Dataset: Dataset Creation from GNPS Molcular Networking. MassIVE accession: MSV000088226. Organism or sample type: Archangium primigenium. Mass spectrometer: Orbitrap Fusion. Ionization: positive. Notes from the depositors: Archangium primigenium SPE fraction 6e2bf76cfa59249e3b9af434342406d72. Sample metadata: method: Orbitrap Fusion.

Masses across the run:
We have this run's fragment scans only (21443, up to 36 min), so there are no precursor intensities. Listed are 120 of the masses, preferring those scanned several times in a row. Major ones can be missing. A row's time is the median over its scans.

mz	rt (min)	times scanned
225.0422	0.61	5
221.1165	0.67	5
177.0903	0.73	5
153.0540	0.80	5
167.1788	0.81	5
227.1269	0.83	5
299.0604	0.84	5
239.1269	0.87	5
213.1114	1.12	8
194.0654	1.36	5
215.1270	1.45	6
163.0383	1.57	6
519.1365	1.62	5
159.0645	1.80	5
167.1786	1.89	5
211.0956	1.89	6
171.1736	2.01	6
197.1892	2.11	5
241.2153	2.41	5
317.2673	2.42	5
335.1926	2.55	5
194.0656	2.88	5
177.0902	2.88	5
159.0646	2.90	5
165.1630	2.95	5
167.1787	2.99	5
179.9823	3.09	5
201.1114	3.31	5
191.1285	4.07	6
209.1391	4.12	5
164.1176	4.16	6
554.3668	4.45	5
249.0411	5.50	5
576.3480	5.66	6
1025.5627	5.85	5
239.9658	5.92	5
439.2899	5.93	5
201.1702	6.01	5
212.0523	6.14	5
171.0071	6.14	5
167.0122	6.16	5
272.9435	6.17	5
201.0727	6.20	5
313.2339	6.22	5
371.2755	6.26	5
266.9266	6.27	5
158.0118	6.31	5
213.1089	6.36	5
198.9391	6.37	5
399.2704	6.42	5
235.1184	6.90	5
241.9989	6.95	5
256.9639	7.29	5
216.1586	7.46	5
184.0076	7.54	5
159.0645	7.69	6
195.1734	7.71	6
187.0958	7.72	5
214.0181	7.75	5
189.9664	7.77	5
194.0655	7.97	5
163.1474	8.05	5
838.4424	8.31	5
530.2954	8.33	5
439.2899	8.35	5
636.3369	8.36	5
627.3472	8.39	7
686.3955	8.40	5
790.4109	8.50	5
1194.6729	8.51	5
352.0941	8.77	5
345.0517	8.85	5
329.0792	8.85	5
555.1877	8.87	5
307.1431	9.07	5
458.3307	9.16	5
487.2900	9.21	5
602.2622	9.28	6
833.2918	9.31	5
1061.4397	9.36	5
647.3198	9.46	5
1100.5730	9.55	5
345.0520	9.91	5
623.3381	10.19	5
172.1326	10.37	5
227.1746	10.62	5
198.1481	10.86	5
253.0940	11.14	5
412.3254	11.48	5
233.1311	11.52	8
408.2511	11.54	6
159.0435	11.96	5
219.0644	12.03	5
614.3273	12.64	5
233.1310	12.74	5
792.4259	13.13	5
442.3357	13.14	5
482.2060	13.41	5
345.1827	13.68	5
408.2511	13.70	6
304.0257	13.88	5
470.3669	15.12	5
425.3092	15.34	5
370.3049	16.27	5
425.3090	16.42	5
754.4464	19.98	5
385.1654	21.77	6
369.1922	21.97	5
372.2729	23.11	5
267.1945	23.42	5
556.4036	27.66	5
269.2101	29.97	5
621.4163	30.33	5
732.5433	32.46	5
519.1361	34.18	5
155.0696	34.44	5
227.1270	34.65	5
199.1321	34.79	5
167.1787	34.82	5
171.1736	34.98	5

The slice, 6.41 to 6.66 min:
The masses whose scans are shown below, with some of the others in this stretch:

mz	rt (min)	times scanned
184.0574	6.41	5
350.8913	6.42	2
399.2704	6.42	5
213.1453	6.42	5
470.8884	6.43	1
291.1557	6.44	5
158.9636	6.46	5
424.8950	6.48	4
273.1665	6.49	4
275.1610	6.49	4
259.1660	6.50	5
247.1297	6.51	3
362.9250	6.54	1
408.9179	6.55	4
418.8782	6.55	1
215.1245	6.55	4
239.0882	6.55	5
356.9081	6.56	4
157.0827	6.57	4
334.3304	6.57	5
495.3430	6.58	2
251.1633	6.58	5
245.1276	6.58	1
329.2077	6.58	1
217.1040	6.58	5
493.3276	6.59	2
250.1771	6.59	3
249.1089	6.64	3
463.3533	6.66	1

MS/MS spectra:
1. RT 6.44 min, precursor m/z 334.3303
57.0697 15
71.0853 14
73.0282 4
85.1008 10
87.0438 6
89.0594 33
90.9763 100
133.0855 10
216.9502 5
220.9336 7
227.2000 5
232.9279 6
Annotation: Ion formula probably C19H44NO3+. This scan alone may not settle the call. Some main peaks are unassigned, so the spectrum may be mixed.

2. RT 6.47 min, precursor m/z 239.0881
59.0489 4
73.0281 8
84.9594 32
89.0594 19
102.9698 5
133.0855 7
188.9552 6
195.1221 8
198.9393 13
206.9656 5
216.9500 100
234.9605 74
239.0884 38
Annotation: Ion formula probably C10H16NaO5+. This spectrum alone may not be enough to confirm it. Some main peaks are unassigned, so the spectrum may be mixed.

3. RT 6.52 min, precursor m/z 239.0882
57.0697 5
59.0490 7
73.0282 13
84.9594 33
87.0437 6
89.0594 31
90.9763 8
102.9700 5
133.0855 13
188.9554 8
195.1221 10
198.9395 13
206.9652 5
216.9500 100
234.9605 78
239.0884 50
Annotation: Ion formula probably C10H16NaO5+. This spectrum alone may not be enough to confirm it. Some main peaks are unassigned, so the spectrum may be mixed.

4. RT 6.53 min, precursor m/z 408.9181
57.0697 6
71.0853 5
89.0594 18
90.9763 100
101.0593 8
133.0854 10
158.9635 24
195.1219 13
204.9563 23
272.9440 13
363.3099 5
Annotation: Likely inorganic or metal-containing ion. This scan alone may not settle the call. (p = 0.78)

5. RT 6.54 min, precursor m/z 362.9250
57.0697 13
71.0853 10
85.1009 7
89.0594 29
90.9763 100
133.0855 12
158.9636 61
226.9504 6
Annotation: Likely salt cluster ion. (p = 0.94)

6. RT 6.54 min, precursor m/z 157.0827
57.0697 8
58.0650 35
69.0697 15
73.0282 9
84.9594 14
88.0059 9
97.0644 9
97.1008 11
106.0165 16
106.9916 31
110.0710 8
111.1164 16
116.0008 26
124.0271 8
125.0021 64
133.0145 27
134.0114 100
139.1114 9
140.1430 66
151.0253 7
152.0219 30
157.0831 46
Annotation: Ion formula probably C6H14NaO3+. This spectrum alone may not be enough to confirm it. Some main peaks are unassigned, so the spectrum may be mixed.

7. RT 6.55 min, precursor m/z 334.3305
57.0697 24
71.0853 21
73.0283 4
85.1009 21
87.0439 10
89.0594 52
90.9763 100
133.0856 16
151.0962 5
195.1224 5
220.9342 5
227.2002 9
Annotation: Likely formula C19H40O3 ([M+NH4]+, ion C19H44NO3+). This scan alone may not settle the call. (p = 0.74).
Candidates for C19H40O3 [M+NH4]+, with the chance of each:
  2-(2-pentadecoxyethoxy)ethanol, CCCCCCCCCCCCCCCOCCOCCO (0.33)
  other (0.67)
Assigned peaks:
  57.0697 C4H9+
  71.0853 C5H11+
  73.0283 C3H5O2+
  85.1009 C6H13+
  87.0439 C4H7O2+

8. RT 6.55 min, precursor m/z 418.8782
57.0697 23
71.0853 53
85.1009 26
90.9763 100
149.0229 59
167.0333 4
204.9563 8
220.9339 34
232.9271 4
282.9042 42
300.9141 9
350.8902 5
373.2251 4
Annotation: Likely inorganic or metal-containing ion. (p = 0.80)

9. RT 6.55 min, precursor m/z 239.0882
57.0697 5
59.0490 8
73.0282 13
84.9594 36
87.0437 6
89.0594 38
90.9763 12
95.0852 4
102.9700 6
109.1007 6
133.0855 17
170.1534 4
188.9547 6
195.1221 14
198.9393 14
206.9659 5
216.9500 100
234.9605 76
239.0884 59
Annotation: Ion formula probably C10H16NaO5+. This spectrum alone may not be enough to confirm it. Some main peaks are unassigned, so the spectrum may be mixed.

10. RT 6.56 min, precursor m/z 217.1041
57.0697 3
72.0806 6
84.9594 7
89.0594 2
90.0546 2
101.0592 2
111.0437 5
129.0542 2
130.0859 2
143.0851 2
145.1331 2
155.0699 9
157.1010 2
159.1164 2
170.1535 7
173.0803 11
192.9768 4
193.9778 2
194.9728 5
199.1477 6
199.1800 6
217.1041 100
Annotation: Low-mass fragments fit 173.0803 C8H13O4+, 159.1164 C12H15+, 157.1010 C12H13+, 143.0851 C11H11+, 89.0594 C4H9O2+, 72.0806 C4H10N+, 57.0697 C4H9+. Commonly read as 89.0594 (polyethylene glycol unit), though other structures fit.

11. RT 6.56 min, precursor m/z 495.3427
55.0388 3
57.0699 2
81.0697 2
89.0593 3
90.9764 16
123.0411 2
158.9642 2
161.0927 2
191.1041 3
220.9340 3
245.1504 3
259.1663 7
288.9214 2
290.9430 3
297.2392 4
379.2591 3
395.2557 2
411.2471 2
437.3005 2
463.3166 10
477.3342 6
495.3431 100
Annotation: Ion formula probably C30H48NaO4+. This spectrum alone may not be enough to confirm it. (p = 0.54).
Assigned peaks:
  57.0699 C4H9+
  81.0697 C6H9+
  123.0411 C5H8NaO2+
  161.0927 C9H14NaO+
  191.1041 C10H16NaO2+
  245.1504 C14H22NaO2+
  259.1663 C15H24NaO2+
  297.2392 C16H34NaO3+ (loss of C14H14O)
  379.2591 C24H36NaO2+ (loss of C6H12O2)
  437.3005 C27H42NaO3+ (loss of C3H6O)
  463.3166 C29H44NaO3+ (loss of CH4O)
  495.3431 C30H48NaO4+ (precursor)

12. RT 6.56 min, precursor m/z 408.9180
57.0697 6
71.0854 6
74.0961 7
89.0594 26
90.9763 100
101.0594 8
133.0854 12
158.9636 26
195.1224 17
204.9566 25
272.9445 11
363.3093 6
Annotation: Likely inorganic or metal-containing ion. This scan alone may not settle the call. (p = 0.78)

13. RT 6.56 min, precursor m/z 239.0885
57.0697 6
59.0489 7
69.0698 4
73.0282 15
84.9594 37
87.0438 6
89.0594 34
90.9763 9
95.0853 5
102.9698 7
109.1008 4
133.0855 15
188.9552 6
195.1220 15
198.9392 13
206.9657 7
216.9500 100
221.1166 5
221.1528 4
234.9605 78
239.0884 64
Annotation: Low-mass fragments fit 133.0855 C6H13O3+, 95.0853 C7H11+, 89.0594 C4H9O2+, 87.0438 C4H7O2+, 73.0282 C3H5O2+, 59.0489 C3H7O+, 57.0697 C4H9+. Commonly read as 133.0855 (polyethylene glycol unit), 89.0594 (polyethylene glycol unit), though other structures fit.

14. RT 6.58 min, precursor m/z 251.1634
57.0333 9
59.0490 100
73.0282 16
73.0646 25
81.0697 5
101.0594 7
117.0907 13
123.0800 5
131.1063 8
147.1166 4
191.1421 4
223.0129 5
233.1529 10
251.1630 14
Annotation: The ion is C15H23O3+. (p = 1.00).
Assigned peaks:
  57.0333 C3H5O+ (loss of C12H18O2)
  59.0490 C3H7O+ (loss of C12H16O2)
  73.0282 C3H5O2+ (loss of C12H18O)
  73.0646 C4H9O+ (loss of C11H14O2)
  81.0697 C6H9+ (loss of C9H14O3)
  101.0594 C5H9O2+ (loss of C10H14O)
  117.0907 C6H13O2+ (loss of C9H10O)
  123.0800 C8H11O+ (loss of C7H12O2)
  131.1063 C7H15O2+ (loss of C8H8O)
  147.1166 C11H15+ (loss of C4H8O3)
  191.1421 C13H19O+ (loss of C2H4O2)
  233.1529 C15H21O2+ (loss of H2O)
  251.1630 C15H23O3+ (precursor)

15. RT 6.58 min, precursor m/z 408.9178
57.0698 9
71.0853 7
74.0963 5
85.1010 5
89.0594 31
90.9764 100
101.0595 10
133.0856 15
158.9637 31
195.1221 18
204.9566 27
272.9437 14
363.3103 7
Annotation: Likely inorganic or metal-containing ion. This scan alone may not settle the call. (p = 0.78)

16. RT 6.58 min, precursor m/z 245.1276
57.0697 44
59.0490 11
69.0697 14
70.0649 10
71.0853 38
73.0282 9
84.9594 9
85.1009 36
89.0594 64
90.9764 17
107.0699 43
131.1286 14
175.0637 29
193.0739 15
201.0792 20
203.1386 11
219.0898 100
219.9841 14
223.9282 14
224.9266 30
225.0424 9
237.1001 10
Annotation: Low-mass fragments fit 131.1286 C5H15N4+, 107.0699 C4H11O3+, 89.0594 C4H9O2+, 85.1009 C6H13+, 73.0282 C3H5O2+, 71.0853 C5H11+, 70.0649 C4H8N+, 69.0697 C5H9+, 59.0490 C3H7O+, 57.0697 C4H9+. Commonly read as 89.0594 (polyethylene glycol unit), though other structures fit.

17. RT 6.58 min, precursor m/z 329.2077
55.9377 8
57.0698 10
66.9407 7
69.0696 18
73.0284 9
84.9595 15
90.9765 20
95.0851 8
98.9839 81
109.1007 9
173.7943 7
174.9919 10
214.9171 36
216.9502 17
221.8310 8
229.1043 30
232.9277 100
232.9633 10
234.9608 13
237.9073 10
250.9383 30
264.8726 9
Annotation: The ion is C16H34KO4+. Another ion of the same compound would help confirm this.

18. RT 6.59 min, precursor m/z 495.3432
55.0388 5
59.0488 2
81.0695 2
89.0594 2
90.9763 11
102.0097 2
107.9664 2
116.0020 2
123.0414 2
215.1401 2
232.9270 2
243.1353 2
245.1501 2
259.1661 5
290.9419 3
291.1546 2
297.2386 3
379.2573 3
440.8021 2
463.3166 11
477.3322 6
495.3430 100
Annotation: Neutral losses: H2O to 477.3322, CH4O to 463.3166. Low-mass fragments fit 89.0594 C4H9O2+, 81.0695 C6H9+, 59.0488 C3H7O+. Commonly read as 89.0594 (polyethylene glycol unit), though other structures fit.

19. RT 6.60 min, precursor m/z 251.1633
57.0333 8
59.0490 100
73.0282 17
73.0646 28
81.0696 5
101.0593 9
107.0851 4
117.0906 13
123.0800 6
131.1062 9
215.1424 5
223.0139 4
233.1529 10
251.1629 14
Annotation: The ion is C15H23O3+. (p = 1.00).
Assigned peaks:
  57.0333 C3H5O+ (loss of C12H18O2)
  59.0490 C3H7O+ (loss of C12H16O2)
  73.0282 C3H5O2+ (loss of C12H18O)
  73.0646 C4H9O+ (loss of C11H14O2)
  81.0696 C6H9+ (loss of C9H14O3)
  101.0593 C5H9O2+ (loss of C10H14O)
  107.0851 C8H11+ (loss of C7H12O3)
  117.0906 C6H13O2+ (loss of C9H10O)
  123.0800 C8H11O+ (loss of C7H12O2)
  131.1062 C7H15O2+ (loss of C8H8O)
  215.1424 C15H19O+ (loss of 2 H2O)
  233.1529 C15H21O2+ (loss of H2O)
  251.1629 C15H23O3+ (precursor)

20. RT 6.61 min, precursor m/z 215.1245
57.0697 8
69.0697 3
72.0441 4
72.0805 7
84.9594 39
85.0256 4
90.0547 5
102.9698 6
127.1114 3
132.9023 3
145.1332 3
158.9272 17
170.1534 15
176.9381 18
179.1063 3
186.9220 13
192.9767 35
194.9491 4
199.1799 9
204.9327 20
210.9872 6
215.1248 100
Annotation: Low-mass fragments fit 145.1332 C7H17N2O+, 72.0805 C4H10N+, 57.0697 C4H9+.

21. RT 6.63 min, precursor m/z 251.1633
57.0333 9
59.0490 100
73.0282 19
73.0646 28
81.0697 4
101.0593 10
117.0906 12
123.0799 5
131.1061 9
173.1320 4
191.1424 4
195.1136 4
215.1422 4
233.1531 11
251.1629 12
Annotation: The ion is C15H23O3+. (p = 1.00).
Assigned peaks:
  57.0333 C3H5O+ (loss of C12H18O2)
  59.0490 C3H7O+ (loss of C12H16O2)
  73.0282 C3H5O2+ (loss of C12H18O)
  73.0646 C4H9O+ (loss of C11H14O2)
  81.0697 C6H9+ (loss of C9H14O3)
  101.0593 C5H9O2+ (loss of C10H14O)
  117.0906 C6H13O2+ (loss of C9H10O)
  123.0799 C8H11O+ (loss of C7H12O2)
  131.1061 C7H15O2+ (loss of C8H8O)
  173.1320 C13H17+ (loss of C2H6O3)
  191.1424 C13H19O+ (loss of C2H4O2)
  215.1422 C15H19O+ (loss of 2 H2O)
  233.1531 C15H21O2+ (loss of H2O)
  251.1629 C15H23O3+ (precursor)

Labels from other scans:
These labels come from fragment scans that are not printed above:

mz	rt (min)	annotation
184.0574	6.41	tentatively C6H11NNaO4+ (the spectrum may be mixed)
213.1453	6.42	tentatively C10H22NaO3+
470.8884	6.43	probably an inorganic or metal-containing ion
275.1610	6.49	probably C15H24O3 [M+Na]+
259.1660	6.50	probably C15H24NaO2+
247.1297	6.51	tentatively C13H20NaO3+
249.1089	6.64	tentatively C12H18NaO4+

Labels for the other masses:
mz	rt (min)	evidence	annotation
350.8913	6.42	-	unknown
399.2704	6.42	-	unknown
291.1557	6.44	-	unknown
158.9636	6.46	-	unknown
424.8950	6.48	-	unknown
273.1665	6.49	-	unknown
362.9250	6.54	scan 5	probably a salt cluster ion
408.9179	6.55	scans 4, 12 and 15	probably an inorganic or metal-containing ion
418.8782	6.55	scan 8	probably an inorganic or metal-containing ion
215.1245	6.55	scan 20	unknown
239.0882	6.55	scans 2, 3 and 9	tentatively C10H16NaO5+ (the spectrum may be mixed)
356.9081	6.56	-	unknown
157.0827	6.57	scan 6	tentatively C6H14NaO3+ (the spectrum may be mixed)
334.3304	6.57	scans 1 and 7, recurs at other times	probably C19H40O3 [M+NH4]+ (perhaps background, or a peak's tail)
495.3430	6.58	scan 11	tentatively C30H48NaO4+
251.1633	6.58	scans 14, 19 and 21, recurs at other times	C15H23O3+ (perhaps background, or a peak's tail)
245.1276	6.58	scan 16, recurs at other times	unknown (perhaps background, or a peak's tail)
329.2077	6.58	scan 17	probably C16H34KO4+
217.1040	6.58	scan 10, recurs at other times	unknown (perhaps background, or a peak's tail)
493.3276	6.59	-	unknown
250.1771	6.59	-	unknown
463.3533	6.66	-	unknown